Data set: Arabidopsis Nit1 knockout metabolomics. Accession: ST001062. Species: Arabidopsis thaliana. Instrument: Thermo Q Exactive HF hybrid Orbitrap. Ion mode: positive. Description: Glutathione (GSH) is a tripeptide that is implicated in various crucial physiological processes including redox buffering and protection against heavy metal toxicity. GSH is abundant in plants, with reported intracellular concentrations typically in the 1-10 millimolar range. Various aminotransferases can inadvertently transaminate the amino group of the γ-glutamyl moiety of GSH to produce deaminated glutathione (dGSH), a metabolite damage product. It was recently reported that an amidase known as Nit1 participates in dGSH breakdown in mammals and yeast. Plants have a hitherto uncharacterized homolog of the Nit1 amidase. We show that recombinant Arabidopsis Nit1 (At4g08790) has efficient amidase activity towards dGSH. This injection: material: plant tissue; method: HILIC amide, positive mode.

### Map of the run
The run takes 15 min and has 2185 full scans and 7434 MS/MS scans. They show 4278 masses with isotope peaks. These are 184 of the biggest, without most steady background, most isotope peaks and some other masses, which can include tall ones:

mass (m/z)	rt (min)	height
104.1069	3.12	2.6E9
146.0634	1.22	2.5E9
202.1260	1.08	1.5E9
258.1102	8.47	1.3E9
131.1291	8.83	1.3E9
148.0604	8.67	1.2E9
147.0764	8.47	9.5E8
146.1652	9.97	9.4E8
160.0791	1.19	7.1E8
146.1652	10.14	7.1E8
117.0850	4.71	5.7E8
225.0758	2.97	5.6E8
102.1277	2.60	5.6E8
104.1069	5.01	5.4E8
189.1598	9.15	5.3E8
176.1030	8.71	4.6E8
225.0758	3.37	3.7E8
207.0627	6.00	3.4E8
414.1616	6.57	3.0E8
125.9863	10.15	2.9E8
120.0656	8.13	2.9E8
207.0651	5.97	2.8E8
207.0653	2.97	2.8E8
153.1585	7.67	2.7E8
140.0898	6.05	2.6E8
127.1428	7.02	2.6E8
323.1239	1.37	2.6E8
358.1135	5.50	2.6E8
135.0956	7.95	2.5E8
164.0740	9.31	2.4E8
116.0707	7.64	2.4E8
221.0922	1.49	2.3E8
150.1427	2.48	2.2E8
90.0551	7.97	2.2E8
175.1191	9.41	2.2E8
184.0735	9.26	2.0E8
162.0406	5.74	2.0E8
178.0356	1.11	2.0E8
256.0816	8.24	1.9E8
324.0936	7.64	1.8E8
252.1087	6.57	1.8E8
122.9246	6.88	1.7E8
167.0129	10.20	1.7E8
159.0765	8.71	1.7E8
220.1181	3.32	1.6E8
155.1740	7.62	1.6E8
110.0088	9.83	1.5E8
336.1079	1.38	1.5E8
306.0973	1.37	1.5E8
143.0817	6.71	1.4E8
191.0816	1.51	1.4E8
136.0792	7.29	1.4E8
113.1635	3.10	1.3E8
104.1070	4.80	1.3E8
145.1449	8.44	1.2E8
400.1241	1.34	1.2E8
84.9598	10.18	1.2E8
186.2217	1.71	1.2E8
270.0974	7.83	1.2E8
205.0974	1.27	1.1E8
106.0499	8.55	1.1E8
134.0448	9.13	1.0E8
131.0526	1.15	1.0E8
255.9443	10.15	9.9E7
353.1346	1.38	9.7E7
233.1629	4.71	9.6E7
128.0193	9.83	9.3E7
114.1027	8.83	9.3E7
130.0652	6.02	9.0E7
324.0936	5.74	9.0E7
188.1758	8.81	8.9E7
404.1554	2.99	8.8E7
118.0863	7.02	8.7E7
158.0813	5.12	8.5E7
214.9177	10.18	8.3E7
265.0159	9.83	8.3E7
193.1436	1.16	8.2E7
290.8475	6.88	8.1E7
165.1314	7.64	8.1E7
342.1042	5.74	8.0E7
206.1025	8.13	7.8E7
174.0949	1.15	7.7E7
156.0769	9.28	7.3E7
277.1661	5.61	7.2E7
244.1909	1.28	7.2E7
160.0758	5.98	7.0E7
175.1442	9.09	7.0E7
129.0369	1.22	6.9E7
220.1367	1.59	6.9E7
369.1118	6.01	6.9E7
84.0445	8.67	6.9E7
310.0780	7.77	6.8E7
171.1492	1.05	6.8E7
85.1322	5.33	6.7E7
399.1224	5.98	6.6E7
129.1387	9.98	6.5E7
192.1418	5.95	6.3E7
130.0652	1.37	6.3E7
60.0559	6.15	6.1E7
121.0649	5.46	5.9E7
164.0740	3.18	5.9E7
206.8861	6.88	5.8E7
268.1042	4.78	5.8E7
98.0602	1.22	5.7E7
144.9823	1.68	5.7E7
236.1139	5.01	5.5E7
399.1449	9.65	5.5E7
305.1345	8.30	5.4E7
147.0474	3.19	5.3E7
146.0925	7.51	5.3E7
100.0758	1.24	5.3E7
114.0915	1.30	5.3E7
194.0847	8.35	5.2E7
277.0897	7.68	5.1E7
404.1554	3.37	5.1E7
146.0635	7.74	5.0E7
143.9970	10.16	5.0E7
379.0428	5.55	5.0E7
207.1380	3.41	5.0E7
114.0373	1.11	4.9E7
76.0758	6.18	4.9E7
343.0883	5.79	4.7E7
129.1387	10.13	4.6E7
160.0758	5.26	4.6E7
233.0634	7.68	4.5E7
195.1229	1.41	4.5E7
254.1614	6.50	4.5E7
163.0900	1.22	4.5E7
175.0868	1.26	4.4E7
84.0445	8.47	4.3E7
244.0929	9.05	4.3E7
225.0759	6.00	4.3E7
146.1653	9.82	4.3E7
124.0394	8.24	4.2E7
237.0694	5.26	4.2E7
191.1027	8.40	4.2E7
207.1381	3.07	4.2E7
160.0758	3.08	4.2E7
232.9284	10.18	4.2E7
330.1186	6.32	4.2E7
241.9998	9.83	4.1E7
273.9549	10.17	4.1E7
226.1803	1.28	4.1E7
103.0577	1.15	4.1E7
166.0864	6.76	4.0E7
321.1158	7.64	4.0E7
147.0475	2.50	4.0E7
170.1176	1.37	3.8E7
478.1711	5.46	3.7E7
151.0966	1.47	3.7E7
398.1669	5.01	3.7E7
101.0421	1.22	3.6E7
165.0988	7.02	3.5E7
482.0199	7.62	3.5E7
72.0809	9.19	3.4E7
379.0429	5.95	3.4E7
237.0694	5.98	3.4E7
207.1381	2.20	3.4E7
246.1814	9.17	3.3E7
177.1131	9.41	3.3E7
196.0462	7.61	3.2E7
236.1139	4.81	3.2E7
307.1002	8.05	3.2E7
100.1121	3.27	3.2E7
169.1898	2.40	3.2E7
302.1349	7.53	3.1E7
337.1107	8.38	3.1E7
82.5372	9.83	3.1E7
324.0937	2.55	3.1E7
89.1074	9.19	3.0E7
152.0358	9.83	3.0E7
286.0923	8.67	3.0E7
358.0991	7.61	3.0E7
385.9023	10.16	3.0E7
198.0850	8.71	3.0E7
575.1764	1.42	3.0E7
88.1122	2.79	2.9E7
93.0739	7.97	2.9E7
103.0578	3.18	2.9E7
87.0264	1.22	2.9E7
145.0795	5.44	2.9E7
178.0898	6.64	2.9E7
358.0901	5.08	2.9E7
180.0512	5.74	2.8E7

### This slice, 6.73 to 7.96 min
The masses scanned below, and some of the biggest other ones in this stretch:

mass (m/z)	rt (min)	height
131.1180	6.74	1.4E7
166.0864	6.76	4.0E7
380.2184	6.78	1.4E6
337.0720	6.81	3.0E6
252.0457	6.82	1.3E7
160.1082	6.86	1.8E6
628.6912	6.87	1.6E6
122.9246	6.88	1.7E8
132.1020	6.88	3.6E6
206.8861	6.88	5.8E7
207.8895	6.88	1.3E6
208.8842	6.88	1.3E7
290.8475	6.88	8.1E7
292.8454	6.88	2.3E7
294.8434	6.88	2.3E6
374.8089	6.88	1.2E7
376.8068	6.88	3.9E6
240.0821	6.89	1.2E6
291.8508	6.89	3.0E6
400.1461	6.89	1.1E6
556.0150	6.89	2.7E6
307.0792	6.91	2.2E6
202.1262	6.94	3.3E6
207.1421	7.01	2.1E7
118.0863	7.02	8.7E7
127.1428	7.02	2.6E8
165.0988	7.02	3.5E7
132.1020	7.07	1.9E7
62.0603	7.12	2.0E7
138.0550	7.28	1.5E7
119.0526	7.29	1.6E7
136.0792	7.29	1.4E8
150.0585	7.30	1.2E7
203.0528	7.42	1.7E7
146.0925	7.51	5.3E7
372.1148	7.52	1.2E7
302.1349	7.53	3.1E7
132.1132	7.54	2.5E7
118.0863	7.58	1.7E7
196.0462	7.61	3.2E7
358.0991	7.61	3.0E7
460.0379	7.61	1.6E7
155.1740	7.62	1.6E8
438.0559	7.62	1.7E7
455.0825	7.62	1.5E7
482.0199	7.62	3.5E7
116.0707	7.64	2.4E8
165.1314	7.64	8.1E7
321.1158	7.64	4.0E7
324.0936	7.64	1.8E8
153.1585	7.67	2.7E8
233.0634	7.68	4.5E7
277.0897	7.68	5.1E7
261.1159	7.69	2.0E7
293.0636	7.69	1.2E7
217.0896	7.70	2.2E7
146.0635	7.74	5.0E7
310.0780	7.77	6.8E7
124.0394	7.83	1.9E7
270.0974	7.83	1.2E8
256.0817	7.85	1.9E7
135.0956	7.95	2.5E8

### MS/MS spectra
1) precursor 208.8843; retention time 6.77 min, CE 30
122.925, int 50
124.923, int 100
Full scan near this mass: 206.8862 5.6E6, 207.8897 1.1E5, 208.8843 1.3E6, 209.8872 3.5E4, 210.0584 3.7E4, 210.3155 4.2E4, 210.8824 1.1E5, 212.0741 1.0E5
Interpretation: Reads as inorganic or metal-containing ion. (p = 0.80)

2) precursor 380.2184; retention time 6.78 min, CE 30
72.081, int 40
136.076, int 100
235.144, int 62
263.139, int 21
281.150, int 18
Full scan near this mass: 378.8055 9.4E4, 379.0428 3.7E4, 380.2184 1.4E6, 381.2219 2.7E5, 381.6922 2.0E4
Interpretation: [M+H]+ of C19H29N3O5; a weak lead is Val-tyr-val, CC(C)C(N)C(=O)NC(Cc1ccc(O)cc1)C(=O)NC(C(=O)O)C(C)C or something close to it. (p = 0.60).
Peak assignments:
72.081 = C4H10N+
136.076 = C8H10NO+
235.144 = C13H19N2O2+
263.139 = C14H19N2O3+
281.150 = C14H21N2O4+ loss of C5H9NO

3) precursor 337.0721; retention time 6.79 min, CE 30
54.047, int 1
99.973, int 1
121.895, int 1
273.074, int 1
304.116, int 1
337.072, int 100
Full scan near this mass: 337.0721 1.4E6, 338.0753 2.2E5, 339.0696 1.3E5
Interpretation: C11H22KO7S+; most likely C11H22O7S as [M+K]+. No structure assigned. This ion alone may not settle the call. (p = 0.89).
Peak assignments:
273.074 = C10H18KO6+ loss of CH4OS
337.072 = C11H22KO7S+ (precursor)

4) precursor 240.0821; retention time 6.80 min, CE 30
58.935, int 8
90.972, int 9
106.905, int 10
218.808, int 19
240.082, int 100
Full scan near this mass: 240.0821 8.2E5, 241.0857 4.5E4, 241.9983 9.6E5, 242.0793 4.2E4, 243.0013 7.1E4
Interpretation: The ion is C10H19KNOS+. This ion alone may not settle the call.

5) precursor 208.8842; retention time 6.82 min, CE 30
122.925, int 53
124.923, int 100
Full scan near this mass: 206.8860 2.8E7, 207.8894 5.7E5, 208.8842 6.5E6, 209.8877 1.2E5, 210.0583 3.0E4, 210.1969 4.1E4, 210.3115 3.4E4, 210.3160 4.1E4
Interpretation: Reads as inorganic or metal-containing ion. This scan alone may not settle the call. (p = 0.78)

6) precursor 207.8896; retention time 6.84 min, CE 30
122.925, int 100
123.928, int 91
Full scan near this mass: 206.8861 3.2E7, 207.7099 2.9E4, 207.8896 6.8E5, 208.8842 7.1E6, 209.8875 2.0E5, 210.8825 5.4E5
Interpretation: Reads as inorganic or metal-containing ion. This scan alone may not settle the call. (p = 0.78)

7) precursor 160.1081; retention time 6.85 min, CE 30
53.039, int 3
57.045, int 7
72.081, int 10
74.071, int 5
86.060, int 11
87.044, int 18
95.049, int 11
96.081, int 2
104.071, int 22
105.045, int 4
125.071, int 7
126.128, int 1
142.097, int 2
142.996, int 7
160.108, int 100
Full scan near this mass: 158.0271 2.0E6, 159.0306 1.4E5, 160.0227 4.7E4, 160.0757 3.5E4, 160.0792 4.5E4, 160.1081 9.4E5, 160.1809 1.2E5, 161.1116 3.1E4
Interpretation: Likely 4-[(N'-methylcarbamimidoyl)amino]butanoic acid, CN=C(N)NCCCC(=O)O (C6H13N3O2, [M+H]+). (p = 0.74). Likely class: Carboxylic acids and derivatives.
Peak assignments:
53.039 = C4H5+
57.045 = C2H5N2+
72.081 = C4H10N+ loss of C2H4N2O2
86.060 = C4H8NO+ loss of C2H6N2O
87.044 = C4H7O2+ (*CCCC(=O)O)
104.071 = C4H10NO2+ (*NCCCC(=O)O)
125.071 = C6H9N2O+ loss of H2O + NH3
142.097 = C6H12N3O+ loss of H2O
160.108 = C6H14N3O2+ (precursor)
Structure candidates for C6H13N3O2 [M+H]+, most likely first:
4-[(N'-methylcarbamimidoyl)amino]butanoic acid, CN=C(N)NCCCC(=O)O, p=0.74
something else, p=0.26

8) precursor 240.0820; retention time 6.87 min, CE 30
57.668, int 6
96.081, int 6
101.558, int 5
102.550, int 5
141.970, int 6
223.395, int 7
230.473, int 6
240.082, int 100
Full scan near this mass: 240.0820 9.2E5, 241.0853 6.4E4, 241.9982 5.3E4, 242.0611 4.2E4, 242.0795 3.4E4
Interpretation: The ion is C10H19KNOS+. This ion alone may not settle the call.

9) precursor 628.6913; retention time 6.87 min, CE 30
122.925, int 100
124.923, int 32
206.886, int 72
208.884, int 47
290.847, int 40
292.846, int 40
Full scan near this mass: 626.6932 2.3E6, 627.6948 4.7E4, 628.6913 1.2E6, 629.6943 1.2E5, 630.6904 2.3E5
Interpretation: Reads as inorganic or metal-containing ion. (p = 0.80)

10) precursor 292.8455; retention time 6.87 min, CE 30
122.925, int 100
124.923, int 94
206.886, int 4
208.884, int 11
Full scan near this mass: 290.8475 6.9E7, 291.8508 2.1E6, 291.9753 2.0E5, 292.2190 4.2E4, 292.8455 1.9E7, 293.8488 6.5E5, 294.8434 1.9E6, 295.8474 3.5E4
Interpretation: Reads as inorganic or metal-containing ion. (p = 0.80)

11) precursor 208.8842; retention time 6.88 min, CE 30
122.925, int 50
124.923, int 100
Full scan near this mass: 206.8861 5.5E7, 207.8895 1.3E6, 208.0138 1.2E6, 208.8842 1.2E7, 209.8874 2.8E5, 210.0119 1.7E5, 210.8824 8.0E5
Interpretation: Reads as inorganic or metal-containing ion. This scan alone may not settle the call. (p = 0.78)

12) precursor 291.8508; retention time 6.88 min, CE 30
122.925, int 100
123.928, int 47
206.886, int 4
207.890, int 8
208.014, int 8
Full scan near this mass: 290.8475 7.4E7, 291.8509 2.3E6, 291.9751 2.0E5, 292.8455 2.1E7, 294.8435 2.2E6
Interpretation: Reads as inorganic or metal-containing ion. (p = 0.80)

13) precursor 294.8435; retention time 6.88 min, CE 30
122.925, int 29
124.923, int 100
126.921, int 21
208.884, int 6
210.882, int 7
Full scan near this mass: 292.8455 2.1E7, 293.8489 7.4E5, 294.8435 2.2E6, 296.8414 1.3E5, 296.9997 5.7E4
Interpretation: Reads as inorganic or metal-containing ion. (p = 0.80)

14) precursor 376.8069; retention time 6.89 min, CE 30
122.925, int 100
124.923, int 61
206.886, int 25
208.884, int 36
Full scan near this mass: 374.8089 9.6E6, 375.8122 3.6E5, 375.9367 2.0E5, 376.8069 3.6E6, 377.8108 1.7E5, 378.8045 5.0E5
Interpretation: Reads as inorganic or metal-containing ion. (p = 0.80)

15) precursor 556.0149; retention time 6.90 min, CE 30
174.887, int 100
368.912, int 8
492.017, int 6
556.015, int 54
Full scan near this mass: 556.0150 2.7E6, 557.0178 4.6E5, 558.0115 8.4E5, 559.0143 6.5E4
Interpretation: Reads as inorganic or metal-containing ion. (p = 0.80)

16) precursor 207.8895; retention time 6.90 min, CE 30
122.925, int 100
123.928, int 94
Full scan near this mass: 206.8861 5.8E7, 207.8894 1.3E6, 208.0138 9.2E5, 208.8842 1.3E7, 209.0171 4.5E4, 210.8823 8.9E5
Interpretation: Reads as inorganic or metal-containing ion. This scan alone may not settle the call. (p = 0.78)

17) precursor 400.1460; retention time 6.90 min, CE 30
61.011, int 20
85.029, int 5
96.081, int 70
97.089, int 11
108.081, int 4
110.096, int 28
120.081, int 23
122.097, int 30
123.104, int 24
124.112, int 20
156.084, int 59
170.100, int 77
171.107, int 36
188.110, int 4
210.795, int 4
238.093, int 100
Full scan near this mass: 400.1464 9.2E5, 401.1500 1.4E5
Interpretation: C15H30NO7S2+; most likely C15H29NO7S2 as [M+H]+. No structure assigned. (p = 0.78).
Peak assignments:
61.011 = C2H5S+
85.029 = C4H5O2+
96.081 = C6H10N+
108.081 = C7H10N+
110.096 = C7H12N+
120.081 = C8H10N+
122.097 = C8H12N+
124.112 = C8H14N+
156.084 = C8H14NS+
170.100 = C9H16NS+
188.110 = C9H18NOS+
238.093 = C9H20NO2S2+
Structure candidates for C15H29NO7S2 [M+H]+, most likely first:
C[S+]([O-])CCCCCCCC(=NO)SC1OC(CO)C(O)C(O)C1O (in silico), p=0.14
something else, p=0.86

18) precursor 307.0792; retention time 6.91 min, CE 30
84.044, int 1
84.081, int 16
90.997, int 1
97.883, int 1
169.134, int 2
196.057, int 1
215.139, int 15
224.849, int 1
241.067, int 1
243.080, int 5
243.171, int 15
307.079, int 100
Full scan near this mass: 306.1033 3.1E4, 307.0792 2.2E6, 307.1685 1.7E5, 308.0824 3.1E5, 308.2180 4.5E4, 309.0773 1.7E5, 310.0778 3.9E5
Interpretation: By mass alone: 84.081 C5H10N+, 84.044 C4H6NO+. Often a marker: 84.081 (lysine or pipecolate immonium); isomers are possible. Formula: undetermined. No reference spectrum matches.

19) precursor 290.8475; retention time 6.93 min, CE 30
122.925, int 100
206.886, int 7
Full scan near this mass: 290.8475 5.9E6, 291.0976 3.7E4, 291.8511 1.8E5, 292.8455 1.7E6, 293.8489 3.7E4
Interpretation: Reads as inorganic or metal-containing ion. This scan alone may not settle the call. (p = 0.78)

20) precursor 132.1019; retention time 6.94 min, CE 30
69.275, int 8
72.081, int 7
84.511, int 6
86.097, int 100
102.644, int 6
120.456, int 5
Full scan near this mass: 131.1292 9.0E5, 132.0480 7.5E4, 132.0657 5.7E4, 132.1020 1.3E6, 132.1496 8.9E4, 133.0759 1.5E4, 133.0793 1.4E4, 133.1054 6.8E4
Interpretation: [M+H]+ of C6H13NO2; a weak lead is Leucine, CC(C)CC(N)C(=O)O or something close to it. (p = 0.55). Likely class: Carboxylic acids and derivatives.
Peak assignments:
72.081 = C4H10N+ loss of C2H4O2
86.097 = C5H12N+ loss of CH2O2

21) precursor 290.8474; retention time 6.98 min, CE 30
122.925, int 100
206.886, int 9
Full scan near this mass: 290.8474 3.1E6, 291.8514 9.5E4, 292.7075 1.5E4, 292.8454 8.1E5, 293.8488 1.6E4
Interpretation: Reads as inorganic or metal-containing ion. This scan alone may not settle the call. (p = 0.78)

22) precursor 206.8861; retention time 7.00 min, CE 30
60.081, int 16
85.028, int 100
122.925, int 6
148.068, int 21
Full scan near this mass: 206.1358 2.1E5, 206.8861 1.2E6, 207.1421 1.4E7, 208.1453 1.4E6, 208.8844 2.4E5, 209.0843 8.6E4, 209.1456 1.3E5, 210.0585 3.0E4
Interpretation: Reads as inorganic or metal-containing ion. This scan alone may not settle the call. (p = 0.78) The spectrum may be mixed.

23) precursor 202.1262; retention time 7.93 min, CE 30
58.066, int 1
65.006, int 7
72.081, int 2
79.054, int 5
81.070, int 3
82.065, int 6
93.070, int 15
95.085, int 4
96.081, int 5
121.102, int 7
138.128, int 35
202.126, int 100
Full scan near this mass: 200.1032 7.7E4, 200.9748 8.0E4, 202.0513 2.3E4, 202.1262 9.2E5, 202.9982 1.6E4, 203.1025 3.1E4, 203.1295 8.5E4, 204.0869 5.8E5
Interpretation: Putatively 9-methanesulfinylnonanenitrile (C10H19NOS, [M+H]+): CS(=O)CCCCCCCCC#N. Compound class: Sulfoxides.
Peak assignments:
79.054 = C6H7+
81.070 = C6H9+
82.065 = C5H8N+ (*CCCCC#N)
93.070 = C7H9+
95.085 = C7H11+
96.081 = C6H10N+ (*CCCCCC#N)
121.102 = C9H13+
138.128 = C9H16N+ (*CCCCCCCCC#N)
202.126 = C10H20NOS+ (precursor)

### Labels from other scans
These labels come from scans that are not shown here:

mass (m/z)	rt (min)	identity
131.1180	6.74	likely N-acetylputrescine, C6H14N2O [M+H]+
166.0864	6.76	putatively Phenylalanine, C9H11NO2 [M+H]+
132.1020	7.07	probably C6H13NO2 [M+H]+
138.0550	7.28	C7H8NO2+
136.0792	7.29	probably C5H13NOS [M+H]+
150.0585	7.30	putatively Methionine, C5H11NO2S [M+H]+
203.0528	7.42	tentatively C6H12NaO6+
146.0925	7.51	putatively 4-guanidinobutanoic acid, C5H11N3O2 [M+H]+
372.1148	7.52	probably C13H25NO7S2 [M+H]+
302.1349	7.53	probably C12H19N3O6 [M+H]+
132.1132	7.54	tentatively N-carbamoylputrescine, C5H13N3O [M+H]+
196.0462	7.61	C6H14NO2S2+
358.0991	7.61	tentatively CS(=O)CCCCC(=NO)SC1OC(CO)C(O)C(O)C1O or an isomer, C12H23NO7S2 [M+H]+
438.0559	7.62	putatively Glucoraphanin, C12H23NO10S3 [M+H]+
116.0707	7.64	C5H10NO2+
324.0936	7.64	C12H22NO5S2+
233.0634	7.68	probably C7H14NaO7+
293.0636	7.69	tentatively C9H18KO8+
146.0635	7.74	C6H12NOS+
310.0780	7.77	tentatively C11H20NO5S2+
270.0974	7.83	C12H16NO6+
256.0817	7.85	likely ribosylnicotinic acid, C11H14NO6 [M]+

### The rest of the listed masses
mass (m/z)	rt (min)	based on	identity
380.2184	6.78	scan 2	tentatively Val-tyr-val or an isomer, C19H29N3O5 [M+H]+
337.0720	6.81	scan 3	probably C11H22O7S [M+K]+
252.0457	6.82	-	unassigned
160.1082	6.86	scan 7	likely 4-[(N'-methylcarbamimidoyl)amino]butanoic acid, C6H13N3O2 [M+H]+
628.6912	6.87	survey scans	probably an isotope peak of 626.6932
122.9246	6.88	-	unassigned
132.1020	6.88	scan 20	tentatively Leucine or an isomer, C6H13NO2 [M+H]+
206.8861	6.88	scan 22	probably an inorganic or metal-containing ion
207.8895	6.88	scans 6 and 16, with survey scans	probably an isotope peak of 206.8861
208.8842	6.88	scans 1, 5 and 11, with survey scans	probably an isotope peak of 206.8861
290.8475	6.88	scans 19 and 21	probably an inorganic or metal-containing ion
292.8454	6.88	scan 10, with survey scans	probably an isotope peak of 290.8475
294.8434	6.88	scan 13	probably an inorganic or metal-containing ion
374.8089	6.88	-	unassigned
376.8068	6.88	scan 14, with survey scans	probably an isotope peak of 374.8089
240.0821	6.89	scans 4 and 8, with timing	probably [M+K]+ of the molecule that gives 202.1262 (putatively 9-methanesulfinylnonanenitrile)
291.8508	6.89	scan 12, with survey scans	probably an isotope peak of 290.8475
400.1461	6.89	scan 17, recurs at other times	probably C15H29NO7S2 [M+H]+ (perhaps background, or a peak's tail)
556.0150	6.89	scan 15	probably an inorganic or metal-containing ion
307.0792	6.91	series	probably a PEG-type polymer or detergent, in a series 44.026 Da apart in neutral mass
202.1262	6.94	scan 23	putatively 9-methanesulfinylnonanenitrile, C10H19NOS [M+H]+
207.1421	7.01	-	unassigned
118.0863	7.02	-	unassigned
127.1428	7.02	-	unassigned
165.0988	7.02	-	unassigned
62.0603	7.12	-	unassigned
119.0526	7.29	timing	probably [M+H-NH3]+ of the molecule that gives 136.0792 (C5H13NOS)
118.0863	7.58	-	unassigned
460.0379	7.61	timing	probably [M+Na]+ of the molecule that gives 438.0559 (putatively Glucoraphanin)
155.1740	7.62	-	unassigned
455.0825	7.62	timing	probably [M+NH4]+ of the molecule that gives 438.0559 (putatively Glucoraphanin)
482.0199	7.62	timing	probably [M+2Na-H]+ of the molecule that gives 438.0559 (putatively Glucoraphanin)
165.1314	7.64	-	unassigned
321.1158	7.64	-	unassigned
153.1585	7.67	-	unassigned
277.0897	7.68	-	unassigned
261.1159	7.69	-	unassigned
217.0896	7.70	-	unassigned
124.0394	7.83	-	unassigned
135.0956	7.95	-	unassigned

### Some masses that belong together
- At 6.94 min, 2 masses probably come from one molecule, putatively 9-methanesulfinylnonanenitrile (C10H19NOS): 202.1262 [M+H]+ and 240.0821 [M+K]+.
- At 7.29 min, 2 masses probably come from one molecule, C5H13NOS: 136.0792 [M+H]+ and 119.0526 [M+H-NH3]+.
- At 7.62 min, 4 masses probably come from one molecule, putatively Glucoraphanin (C12H23NO10S3): 438.0559 [M+H]+, 460.0379 [M+Na]+, 455.0825 [M+NH4]+ and 482.0199 [M+2Na-H]+.